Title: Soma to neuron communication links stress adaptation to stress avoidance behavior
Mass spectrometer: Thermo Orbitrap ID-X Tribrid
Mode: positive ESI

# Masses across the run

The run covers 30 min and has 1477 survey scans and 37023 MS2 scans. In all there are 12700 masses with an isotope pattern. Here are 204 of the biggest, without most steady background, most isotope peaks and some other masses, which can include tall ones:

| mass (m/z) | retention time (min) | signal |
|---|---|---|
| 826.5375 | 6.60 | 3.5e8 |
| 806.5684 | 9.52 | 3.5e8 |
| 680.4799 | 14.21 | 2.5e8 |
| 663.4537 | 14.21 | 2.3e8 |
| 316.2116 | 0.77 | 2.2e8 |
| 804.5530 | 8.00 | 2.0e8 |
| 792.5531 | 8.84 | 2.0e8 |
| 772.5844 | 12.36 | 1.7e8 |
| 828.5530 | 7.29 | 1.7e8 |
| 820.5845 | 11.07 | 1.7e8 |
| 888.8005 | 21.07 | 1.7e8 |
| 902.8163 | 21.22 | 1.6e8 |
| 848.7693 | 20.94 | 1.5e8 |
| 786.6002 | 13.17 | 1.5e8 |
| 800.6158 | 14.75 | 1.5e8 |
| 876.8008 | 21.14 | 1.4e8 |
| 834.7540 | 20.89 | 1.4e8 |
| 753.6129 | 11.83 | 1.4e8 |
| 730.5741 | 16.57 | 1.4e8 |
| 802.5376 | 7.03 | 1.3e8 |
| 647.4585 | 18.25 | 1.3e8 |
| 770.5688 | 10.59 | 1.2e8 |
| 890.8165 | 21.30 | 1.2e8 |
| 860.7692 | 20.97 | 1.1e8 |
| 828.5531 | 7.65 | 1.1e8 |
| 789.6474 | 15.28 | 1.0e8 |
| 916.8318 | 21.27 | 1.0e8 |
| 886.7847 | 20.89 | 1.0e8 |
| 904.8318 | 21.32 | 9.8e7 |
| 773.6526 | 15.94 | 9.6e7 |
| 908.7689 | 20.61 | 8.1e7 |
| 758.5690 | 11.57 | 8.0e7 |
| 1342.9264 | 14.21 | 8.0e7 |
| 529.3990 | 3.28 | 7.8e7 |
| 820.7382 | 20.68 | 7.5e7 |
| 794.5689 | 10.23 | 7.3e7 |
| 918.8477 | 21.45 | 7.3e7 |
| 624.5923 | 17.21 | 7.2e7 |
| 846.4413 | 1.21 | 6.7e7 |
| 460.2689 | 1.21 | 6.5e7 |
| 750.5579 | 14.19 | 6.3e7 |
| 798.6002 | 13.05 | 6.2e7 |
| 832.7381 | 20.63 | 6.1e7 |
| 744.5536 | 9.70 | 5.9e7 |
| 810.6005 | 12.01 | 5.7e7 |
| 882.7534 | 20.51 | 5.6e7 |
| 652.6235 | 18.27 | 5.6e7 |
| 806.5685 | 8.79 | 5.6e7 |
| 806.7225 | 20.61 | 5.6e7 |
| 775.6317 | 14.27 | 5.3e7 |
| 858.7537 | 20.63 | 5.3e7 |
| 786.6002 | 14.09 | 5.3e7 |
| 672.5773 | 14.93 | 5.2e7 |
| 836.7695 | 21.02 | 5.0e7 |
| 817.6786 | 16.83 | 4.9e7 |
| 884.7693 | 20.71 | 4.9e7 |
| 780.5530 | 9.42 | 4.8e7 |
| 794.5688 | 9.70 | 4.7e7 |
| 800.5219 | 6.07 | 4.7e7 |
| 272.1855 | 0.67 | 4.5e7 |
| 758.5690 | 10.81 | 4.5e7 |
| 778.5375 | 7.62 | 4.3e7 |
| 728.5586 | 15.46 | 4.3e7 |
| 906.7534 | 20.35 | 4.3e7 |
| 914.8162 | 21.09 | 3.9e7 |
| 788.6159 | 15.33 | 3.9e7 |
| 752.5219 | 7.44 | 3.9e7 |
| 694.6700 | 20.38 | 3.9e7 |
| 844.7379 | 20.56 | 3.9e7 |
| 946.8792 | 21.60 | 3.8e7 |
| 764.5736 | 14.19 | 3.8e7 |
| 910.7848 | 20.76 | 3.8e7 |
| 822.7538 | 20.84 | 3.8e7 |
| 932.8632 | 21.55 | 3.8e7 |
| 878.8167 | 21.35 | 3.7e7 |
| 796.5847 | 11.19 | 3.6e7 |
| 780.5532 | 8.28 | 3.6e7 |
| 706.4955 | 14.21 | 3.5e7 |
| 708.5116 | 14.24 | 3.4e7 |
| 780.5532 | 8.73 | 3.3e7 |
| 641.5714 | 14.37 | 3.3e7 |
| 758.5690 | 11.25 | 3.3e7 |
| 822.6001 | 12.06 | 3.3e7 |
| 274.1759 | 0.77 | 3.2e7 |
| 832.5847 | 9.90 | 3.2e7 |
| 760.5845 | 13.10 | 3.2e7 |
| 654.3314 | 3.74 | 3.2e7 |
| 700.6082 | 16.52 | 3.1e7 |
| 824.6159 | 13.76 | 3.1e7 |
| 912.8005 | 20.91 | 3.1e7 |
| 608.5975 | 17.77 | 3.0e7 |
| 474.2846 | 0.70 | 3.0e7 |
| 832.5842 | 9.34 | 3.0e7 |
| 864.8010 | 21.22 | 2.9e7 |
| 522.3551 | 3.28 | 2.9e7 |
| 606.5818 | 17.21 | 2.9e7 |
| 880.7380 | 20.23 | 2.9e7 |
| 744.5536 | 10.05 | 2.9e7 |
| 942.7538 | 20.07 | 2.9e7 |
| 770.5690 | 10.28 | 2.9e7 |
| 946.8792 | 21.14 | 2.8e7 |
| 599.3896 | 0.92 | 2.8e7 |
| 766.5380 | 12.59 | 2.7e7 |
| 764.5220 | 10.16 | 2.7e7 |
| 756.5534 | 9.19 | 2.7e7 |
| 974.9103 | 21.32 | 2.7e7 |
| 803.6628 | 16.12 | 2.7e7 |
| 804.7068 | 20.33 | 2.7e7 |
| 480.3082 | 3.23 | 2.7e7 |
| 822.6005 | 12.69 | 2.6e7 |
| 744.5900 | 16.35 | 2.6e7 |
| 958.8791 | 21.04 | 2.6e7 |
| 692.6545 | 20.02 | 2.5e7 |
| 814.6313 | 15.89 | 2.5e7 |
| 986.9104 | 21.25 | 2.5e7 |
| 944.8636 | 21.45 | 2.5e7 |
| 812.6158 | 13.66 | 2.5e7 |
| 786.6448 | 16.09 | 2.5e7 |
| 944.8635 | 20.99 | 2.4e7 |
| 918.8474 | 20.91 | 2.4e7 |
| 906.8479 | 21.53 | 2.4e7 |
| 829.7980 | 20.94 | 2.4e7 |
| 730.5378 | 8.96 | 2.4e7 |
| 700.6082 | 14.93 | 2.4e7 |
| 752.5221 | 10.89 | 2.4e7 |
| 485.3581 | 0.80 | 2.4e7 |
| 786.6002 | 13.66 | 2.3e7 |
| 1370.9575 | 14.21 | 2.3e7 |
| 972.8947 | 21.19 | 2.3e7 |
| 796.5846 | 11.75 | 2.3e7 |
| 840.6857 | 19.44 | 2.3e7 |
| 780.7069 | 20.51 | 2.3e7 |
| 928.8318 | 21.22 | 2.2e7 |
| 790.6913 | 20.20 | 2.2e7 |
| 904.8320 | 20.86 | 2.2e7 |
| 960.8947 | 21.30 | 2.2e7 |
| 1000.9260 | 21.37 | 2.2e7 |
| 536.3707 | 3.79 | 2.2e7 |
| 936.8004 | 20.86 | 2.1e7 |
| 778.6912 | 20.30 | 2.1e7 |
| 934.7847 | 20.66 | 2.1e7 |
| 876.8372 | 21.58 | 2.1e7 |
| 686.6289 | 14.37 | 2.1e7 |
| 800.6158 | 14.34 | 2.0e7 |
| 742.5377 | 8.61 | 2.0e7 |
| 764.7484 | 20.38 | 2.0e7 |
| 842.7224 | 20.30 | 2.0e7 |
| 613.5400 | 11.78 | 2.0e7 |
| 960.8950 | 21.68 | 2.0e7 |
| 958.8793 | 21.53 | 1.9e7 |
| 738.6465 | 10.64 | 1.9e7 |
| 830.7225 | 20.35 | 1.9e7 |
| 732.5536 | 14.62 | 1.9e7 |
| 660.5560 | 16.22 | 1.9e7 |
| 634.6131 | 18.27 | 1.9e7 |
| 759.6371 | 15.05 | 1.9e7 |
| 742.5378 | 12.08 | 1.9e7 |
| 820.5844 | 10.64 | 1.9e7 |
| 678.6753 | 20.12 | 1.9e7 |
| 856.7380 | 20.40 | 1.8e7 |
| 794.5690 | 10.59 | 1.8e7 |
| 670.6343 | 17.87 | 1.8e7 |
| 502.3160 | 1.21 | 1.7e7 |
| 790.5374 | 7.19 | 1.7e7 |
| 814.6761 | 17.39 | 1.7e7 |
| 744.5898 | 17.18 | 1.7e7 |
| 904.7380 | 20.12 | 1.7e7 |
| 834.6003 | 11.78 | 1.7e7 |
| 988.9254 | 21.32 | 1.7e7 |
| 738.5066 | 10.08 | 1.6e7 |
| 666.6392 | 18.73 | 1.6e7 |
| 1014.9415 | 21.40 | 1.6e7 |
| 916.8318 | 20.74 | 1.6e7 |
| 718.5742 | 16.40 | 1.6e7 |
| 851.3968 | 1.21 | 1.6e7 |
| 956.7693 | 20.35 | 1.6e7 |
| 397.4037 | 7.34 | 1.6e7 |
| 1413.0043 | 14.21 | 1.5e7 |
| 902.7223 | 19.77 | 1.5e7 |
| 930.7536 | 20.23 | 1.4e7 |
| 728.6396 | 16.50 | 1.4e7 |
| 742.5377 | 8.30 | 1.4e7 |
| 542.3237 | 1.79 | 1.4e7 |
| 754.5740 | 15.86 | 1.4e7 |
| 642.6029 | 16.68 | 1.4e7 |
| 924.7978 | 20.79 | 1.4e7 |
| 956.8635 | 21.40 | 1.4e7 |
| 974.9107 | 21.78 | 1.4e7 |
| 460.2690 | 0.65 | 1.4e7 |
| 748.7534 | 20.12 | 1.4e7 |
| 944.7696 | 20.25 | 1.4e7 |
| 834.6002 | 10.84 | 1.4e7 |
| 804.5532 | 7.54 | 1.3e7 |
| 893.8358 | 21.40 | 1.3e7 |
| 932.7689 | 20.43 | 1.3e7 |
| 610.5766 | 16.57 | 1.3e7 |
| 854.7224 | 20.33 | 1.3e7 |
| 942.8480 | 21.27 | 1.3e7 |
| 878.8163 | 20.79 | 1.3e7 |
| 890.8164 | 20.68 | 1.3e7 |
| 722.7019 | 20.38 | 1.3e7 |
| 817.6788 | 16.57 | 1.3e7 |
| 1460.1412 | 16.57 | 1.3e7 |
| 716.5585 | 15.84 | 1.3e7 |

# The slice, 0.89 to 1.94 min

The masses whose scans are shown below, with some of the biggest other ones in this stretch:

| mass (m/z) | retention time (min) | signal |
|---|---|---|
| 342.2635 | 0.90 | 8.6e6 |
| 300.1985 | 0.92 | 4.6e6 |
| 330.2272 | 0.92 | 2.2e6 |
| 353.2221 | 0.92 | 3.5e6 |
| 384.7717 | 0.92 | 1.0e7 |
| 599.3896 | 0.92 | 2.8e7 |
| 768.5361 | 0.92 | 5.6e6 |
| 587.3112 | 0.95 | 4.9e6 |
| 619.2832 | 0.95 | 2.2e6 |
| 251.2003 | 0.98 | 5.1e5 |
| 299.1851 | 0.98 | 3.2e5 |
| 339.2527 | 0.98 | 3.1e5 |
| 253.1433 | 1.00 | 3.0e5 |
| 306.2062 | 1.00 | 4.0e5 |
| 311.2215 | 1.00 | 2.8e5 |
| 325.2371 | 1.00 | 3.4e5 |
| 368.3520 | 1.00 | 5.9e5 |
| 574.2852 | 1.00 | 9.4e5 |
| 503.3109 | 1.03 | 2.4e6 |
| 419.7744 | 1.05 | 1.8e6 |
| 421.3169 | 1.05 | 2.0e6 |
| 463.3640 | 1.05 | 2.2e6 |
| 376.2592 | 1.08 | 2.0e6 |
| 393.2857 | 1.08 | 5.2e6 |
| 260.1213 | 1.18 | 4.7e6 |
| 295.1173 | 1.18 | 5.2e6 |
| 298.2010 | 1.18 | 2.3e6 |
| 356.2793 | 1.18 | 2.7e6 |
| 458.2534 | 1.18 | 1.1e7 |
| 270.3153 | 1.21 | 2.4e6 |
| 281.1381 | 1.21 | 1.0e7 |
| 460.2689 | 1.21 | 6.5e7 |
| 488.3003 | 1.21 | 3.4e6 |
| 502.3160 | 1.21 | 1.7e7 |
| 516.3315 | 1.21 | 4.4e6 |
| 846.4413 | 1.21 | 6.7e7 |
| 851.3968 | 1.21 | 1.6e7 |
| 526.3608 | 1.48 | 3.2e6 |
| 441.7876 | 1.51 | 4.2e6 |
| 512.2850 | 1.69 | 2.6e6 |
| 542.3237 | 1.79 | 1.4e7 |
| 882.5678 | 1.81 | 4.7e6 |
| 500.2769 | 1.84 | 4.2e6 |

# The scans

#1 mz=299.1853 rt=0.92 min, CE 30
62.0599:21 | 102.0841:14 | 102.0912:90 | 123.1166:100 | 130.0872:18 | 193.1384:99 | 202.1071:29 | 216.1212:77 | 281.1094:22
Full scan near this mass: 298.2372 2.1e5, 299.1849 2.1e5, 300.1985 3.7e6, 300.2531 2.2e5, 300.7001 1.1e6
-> The ion is C16H27O5+. This ion alone may not settle the call. Much of the strong signal is not assigned to this ion. The spectrum may be mixed.

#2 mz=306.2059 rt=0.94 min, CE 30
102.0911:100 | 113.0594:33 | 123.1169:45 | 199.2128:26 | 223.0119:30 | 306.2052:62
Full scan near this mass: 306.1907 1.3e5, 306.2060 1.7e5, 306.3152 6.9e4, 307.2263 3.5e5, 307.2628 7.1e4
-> Tentative composition C18H28NO3+. Estimated probability 0.89. The spectrum may be mixed.
Annotated peaks:
- m/z 306.2052 precursor
- m/z 123.1169 C9H15+ (loss of C9H13NO3)
- m/z 113.0594 C6H9O2+ (loss of C12H19NO)
- m/z 102.0911 C5H12NO+

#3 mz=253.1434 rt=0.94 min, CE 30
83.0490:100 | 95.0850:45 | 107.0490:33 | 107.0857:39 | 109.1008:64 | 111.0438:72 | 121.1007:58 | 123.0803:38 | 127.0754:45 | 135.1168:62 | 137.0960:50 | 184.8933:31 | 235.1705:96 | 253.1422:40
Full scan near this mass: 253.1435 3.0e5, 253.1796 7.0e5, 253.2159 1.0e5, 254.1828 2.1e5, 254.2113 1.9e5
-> The ion is C14H21O4+. Estimated probability 0.96.
Annotated peaks:
- m/z 253.1422 precursor
- m/z 137.0960 C9H13O+ (loss of C5H8O3)
- m/z 135.1168 C10H15+ (loss of C4H6O4)
- m/z 127.0754 C7H11O2+ (loss of C7H10O2)
- m/z 123.0803 C8H11O+ (loss of C6H10O3)
- m/z 121.1007 C9H13+ (loss of C5H8O4)
- m/z 111.0438 C6H7O2+ (loss of C8H14O2)
- m/z 109.1008 C8H13+ (loss of C6H8O4)
- m/z 107.0857 C8H11+ (loss of C6H10O4)
- m/z 107.0490 C7H7O+ (loss of C7H14O3)
- m/z 95.0850 C7H11+ (loss of C7H10O4)
- m/z 83.0490 C5H7O+ (loss of C9H14O3)

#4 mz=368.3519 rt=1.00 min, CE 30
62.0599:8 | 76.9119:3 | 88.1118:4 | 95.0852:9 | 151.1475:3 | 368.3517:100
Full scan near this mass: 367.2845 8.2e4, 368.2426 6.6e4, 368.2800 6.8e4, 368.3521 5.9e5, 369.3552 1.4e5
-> NAE 21:1, C23H45NO2, [M+H]+; N-acylethanolamine by its class-specific fragments.
Annotated peaks:
- m/z 368.3517 precursor
- m/z 151.1475 C11H19+
- m/z 95.0852 C7H11+
- m/z 88.1118 C5H14N+
- m/z 62.0599 C2H8NO+

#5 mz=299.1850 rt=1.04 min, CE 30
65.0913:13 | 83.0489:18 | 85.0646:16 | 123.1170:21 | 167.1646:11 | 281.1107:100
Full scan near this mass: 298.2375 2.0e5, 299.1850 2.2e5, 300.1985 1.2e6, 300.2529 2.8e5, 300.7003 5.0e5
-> Tentative composition C16H27O5+. This ion alone may not settle the call. Much of the strong signal is not assigned to this ion. The spectrum may be mixed.

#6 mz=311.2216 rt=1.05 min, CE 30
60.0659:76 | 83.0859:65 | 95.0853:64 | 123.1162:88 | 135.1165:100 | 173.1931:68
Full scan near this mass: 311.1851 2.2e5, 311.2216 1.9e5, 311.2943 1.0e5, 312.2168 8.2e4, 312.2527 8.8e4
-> Tentative composition C18H31O4+. A better scan would help confirm this. Estimated probability 0.89. The spectrum may be mixed.
Annotated peaks:
- m/z 135.1165 C10H15+ (loss of C8H16O4)
- m/z 123.1162 C9H15+ (loss of C9H16O4)
- m/z 95.0853 C7H11+
- m/z 83.0859 C6H11+

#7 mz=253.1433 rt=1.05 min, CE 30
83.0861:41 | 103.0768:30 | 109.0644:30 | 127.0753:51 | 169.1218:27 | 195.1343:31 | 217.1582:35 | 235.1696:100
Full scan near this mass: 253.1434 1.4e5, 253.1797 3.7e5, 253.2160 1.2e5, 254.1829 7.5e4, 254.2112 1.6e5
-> The ion is C14H21O4+. A better scan would help confirm this. The spectrum may be mixed.

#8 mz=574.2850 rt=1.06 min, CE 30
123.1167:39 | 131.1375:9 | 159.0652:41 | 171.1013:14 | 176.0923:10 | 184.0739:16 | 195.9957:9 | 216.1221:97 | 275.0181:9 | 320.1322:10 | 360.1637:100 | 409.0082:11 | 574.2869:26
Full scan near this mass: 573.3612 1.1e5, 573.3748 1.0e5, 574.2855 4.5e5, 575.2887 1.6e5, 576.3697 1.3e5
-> Tentative composition C27H44NO12+. Estimated probability 0.78.
Annotated peaks:
- m/z 574.2869 precursor
- m/z 360.1637 C16H26NO8+
- m/z 275.0181 C13H7O7+
- m/z 216.1221 C10H18NO4+
- m/z 176.0923 C7H14NO4+
- m/z 171.1013 C9H15O3+
- m/z 159.0652 C7H11O4+
- m/z 123.1167 C9H15+

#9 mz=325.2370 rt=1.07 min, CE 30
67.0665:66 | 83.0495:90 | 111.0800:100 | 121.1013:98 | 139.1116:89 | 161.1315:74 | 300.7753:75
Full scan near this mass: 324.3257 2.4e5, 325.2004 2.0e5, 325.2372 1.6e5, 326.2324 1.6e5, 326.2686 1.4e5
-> Tentative composition C19H33O4+. Estimated probability 0.68. The spectrum may be mixed.
Annotated peaks:
- m/z 161.1315 C12H17+ (loss of C7H16O4)
- m/z 139.1116 C9H15O+ (loss of C10H18O3)
- m/z 121.1013 C9H13+
- m/z 111.0800 C7H11O+
- m/z 83.0495 C5H7O+
Chance of each structure for C19H32O4 [M+H]+:
- CC1CC(C)(O)CCC1(C)C(=O)OC1CC(C)(C)CC2OC12C (0.08)
- CC(C)=CCC(=O)C(C)CCCC1(C)OCC2(CO)CCC1O2 (0.05)
- other (0.87)

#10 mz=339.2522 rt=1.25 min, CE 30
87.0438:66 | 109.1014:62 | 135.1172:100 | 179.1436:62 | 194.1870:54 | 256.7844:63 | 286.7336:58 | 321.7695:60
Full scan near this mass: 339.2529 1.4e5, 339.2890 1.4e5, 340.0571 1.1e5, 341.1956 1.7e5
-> Tentative composition C20H35O4+. A better scan would help confirm this. Estimated probability 0.88. The spectrum may be mixed.
Annotated peaks:
- m/z 179.1436 C12H19O+ (loss of C8H16O3)
- m/z 135.1172 C10H15+
- m/z 109.1014 C8H13+
- m/z 87.0438 C4H7O2+

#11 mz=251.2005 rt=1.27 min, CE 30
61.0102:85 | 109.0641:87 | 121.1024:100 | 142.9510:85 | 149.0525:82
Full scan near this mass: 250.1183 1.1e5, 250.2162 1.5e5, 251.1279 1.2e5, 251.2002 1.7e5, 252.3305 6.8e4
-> The ion is C16H27O2+. A better scan would help confirm this. Much of the strong signal is not assigned to this ion.

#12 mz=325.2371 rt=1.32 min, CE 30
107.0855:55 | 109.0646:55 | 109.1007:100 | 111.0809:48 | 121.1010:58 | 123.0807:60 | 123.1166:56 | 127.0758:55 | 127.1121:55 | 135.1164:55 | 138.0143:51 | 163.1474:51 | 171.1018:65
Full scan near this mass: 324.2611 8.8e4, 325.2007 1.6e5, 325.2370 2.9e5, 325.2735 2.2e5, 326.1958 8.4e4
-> C19H33O4+; most likely C19H32O4 as [M+H]+. No structure assigned. Estimated probability 0.89. The spectrum may be mixed.
Annotated peaks:
- m/z 171.1018 C9H15O3+ (loss of C10H18O)
- m/z 163.1474 C12H19+ (loss of C7H14O4)
- m/z 135.1164 C10H15+ (loss of C9H18O4)
- m/z 127.1121 C8H15O+ (loss of C11H18O3)
- m/z 127.0758 C7H11O2+ (loss of C12H22O2)
- m/z 123.1166 C9H15+
- m/z 123.0807 C8H11O+
- m/z 121.1010 C9H13+
- m/z 111.0809 C7H11O+
- m/z 109.1007 C8H13+
- m/z 109.0646 C7H9O+
- m/z 107.0855 C8H11+
Chance of each structure for C19H32O4 [M+H]+:
- COC(=O)C(C)C1CCC(C)(CCC2=CCCCC2(C)C)OO1 (0.39)
- CCC=CC(CC)CC=CC1(CC)CC(C)C(CC(=O)O)OO1 (0.12)
- Pironetin, CC=CCC(C)C(OC)C(C)C(O)CC1OC(=O)C=CC1CC (0.08)
- other (0.41)

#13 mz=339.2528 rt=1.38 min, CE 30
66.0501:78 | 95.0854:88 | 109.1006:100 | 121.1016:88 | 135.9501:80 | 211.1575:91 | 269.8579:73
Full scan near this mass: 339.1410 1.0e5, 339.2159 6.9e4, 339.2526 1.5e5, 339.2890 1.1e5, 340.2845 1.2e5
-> Tentative composition C20H35O4+. Much of the strong signal is not assigned to this ion. The spectrum may be mixed.

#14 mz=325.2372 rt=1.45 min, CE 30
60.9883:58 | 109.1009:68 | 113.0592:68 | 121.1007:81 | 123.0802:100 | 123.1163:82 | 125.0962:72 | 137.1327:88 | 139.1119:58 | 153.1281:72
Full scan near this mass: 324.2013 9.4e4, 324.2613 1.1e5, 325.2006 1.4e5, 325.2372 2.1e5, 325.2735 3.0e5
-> Tentative composition C19H33O4+. Estimated probability 0.72. The spectrum may be mixed.
Annotated peaks:
- m/z 153.1281 C10H17O+ (loss of C9H16O3)
- m/z 139.1119 C9H15O+ (loss of C10H18O3)
- m/z 137.1327 C10H17+ (loss of C9H16O4)
- m/z 125.0962 C8H13O+
- m/z 123.1163 C9H15+
- m/z 123.0802 C8H11O+
- m/z 121.1007 C9H13+
- m/z 113.0592 C6H9O2+
- m/z 109.1009 C8H13+

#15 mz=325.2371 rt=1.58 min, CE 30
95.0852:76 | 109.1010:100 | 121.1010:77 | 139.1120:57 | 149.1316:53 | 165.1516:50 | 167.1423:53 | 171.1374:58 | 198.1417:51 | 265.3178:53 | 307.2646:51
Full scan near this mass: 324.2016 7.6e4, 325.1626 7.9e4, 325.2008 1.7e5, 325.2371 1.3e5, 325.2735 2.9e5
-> Tentative composition C19H33O4+. Estimated probability 0.65. The spectrum may be mixed.
Annotated peaks:
- m/z 171.1374 C10H19O2+ (loss of C9H14O2)
- m/z 167.1423 C11H19O+ (loss of C8H14O3)
- m/z 149.1316 C11H17+ (loss of C8H16O4)
- m/z 139.1120 C9H15O+ (loss of C10H18O3)
- m/z 121.1010 C9H13+
- m/z 109.1010 C8H13+
- m/z 95.0852 C7H11+
Chance of each structure for C19H32O4 [M+H]+:
- Cyclonerodiol A, CC(=O)OC1(C)CCC(C(C)(CCC=C(C)C)OC(C)=O)C1C (0.10)
- C=CC(C)(CCC1C(C)(C)CCCC1(C)OC(C)=O)OC(C)=O (0.05)
- 11,12-Diacetoxydrimane, CC(=O)OCC1CCC2C(C)(C)CCCC2(C)C1COC(C)=O (0.04)
- other (0.81)

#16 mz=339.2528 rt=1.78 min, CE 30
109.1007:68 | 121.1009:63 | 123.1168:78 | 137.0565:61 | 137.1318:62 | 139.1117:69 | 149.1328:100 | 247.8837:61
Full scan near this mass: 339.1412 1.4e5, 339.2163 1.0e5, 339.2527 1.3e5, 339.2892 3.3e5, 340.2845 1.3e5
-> The ion is C20H35O4+. Estimated probability 0.98.
Annotated peaks:
- m/z 149.1328 C11H17+ (loss of C9H18O4)
- m/z 139.1117 C9H15O+
- m/z 137.1318 C10H17+
- m/z 123.1168 C9H15+
- m/z 121.1009 C9H13+
- m/z 109.1007 C8H13+
Chance of each structure for C20H34O4 [M+H]+:
- Nuapapuin b, C=C1CCCC(C)(C)C1CCC1(C)CCC(C(C)C(=O)OC)OO1 (0.17)
- CC(C)=CCCC(C)=CCCC(C)=CCCCOC(=O)C(O)CO (0.03)
- other (0.80)

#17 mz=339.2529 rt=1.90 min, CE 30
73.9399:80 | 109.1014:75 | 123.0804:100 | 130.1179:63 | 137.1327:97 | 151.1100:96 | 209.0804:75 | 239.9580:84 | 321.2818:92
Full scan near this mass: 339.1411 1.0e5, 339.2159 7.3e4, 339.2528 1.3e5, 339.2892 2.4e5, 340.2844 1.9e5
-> Tentative composition C20H35O4+. Much of the strong signal is not assigned to this ion. The spectrum may be mixed.

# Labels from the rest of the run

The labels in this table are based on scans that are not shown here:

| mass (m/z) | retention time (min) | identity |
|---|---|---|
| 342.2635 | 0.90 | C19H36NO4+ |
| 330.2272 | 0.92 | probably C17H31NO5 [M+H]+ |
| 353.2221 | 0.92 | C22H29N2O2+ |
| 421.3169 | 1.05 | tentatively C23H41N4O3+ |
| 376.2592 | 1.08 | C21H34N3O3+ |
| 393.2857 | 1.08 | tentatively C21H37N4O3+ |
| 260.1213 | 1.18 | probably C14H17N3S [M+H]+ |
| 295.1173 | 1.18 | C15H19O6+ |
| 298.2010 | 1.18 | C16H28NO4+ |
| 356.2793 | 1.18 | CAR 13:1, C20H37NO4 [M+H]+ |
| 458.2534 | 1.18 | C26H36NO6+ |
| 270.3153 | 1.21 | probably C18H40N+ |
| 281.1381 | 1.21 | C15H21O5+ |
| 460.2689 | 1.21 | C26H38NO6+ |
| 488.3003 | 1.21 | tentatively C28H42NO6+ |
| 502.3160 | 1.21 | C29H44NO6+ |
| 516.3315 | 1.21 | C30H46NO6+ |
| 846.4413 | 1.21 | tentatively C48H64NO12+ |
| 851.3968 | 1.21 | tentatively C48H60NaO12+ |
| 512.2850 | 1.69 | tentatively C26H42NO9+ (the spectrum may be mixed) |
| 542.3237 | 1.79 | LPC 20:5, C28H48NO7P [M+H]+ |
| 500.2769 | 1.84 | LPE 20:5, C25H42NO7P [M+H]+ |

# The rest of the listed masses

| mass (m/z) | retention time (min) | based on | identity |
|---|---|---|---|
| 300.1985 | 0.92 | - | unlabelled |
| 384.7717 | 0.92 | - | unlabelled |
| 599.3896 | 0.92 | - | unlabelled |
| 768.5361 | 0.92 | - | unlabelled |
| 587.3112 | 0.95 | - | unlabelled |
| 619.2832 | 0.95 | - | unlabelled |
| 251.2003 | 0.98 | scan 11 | probably C16H27O2+ (the spectrum may be mixed) |
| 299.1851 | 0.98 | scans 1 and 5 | probably C16H27O5+ (the spectrum may be mixed) |
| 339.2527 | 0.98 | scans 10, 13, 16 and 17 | tentatively C20H35O4+ (the spectrum may be mixed) |
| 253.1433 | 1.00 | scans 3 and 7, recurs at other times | C14H21O4+ (perhaps background, or a peak's tail) |
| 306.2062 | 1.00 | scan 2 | tentatively C18H28NO3+ (the spectrum may be mixed) |
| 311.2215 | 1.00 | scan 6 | tentatively C18H31O4+ (the spectrum may be mixed) |
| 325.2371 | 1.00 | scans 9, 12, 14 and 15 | probably C19H32O4 [M+H]+ (the spectrum may be mixed) |
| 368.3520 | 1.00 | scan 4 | NAE 21:1, C23H45NO2 [M+H]+ |
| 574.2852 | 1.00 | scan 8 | tentatively C27H44NO12+ |
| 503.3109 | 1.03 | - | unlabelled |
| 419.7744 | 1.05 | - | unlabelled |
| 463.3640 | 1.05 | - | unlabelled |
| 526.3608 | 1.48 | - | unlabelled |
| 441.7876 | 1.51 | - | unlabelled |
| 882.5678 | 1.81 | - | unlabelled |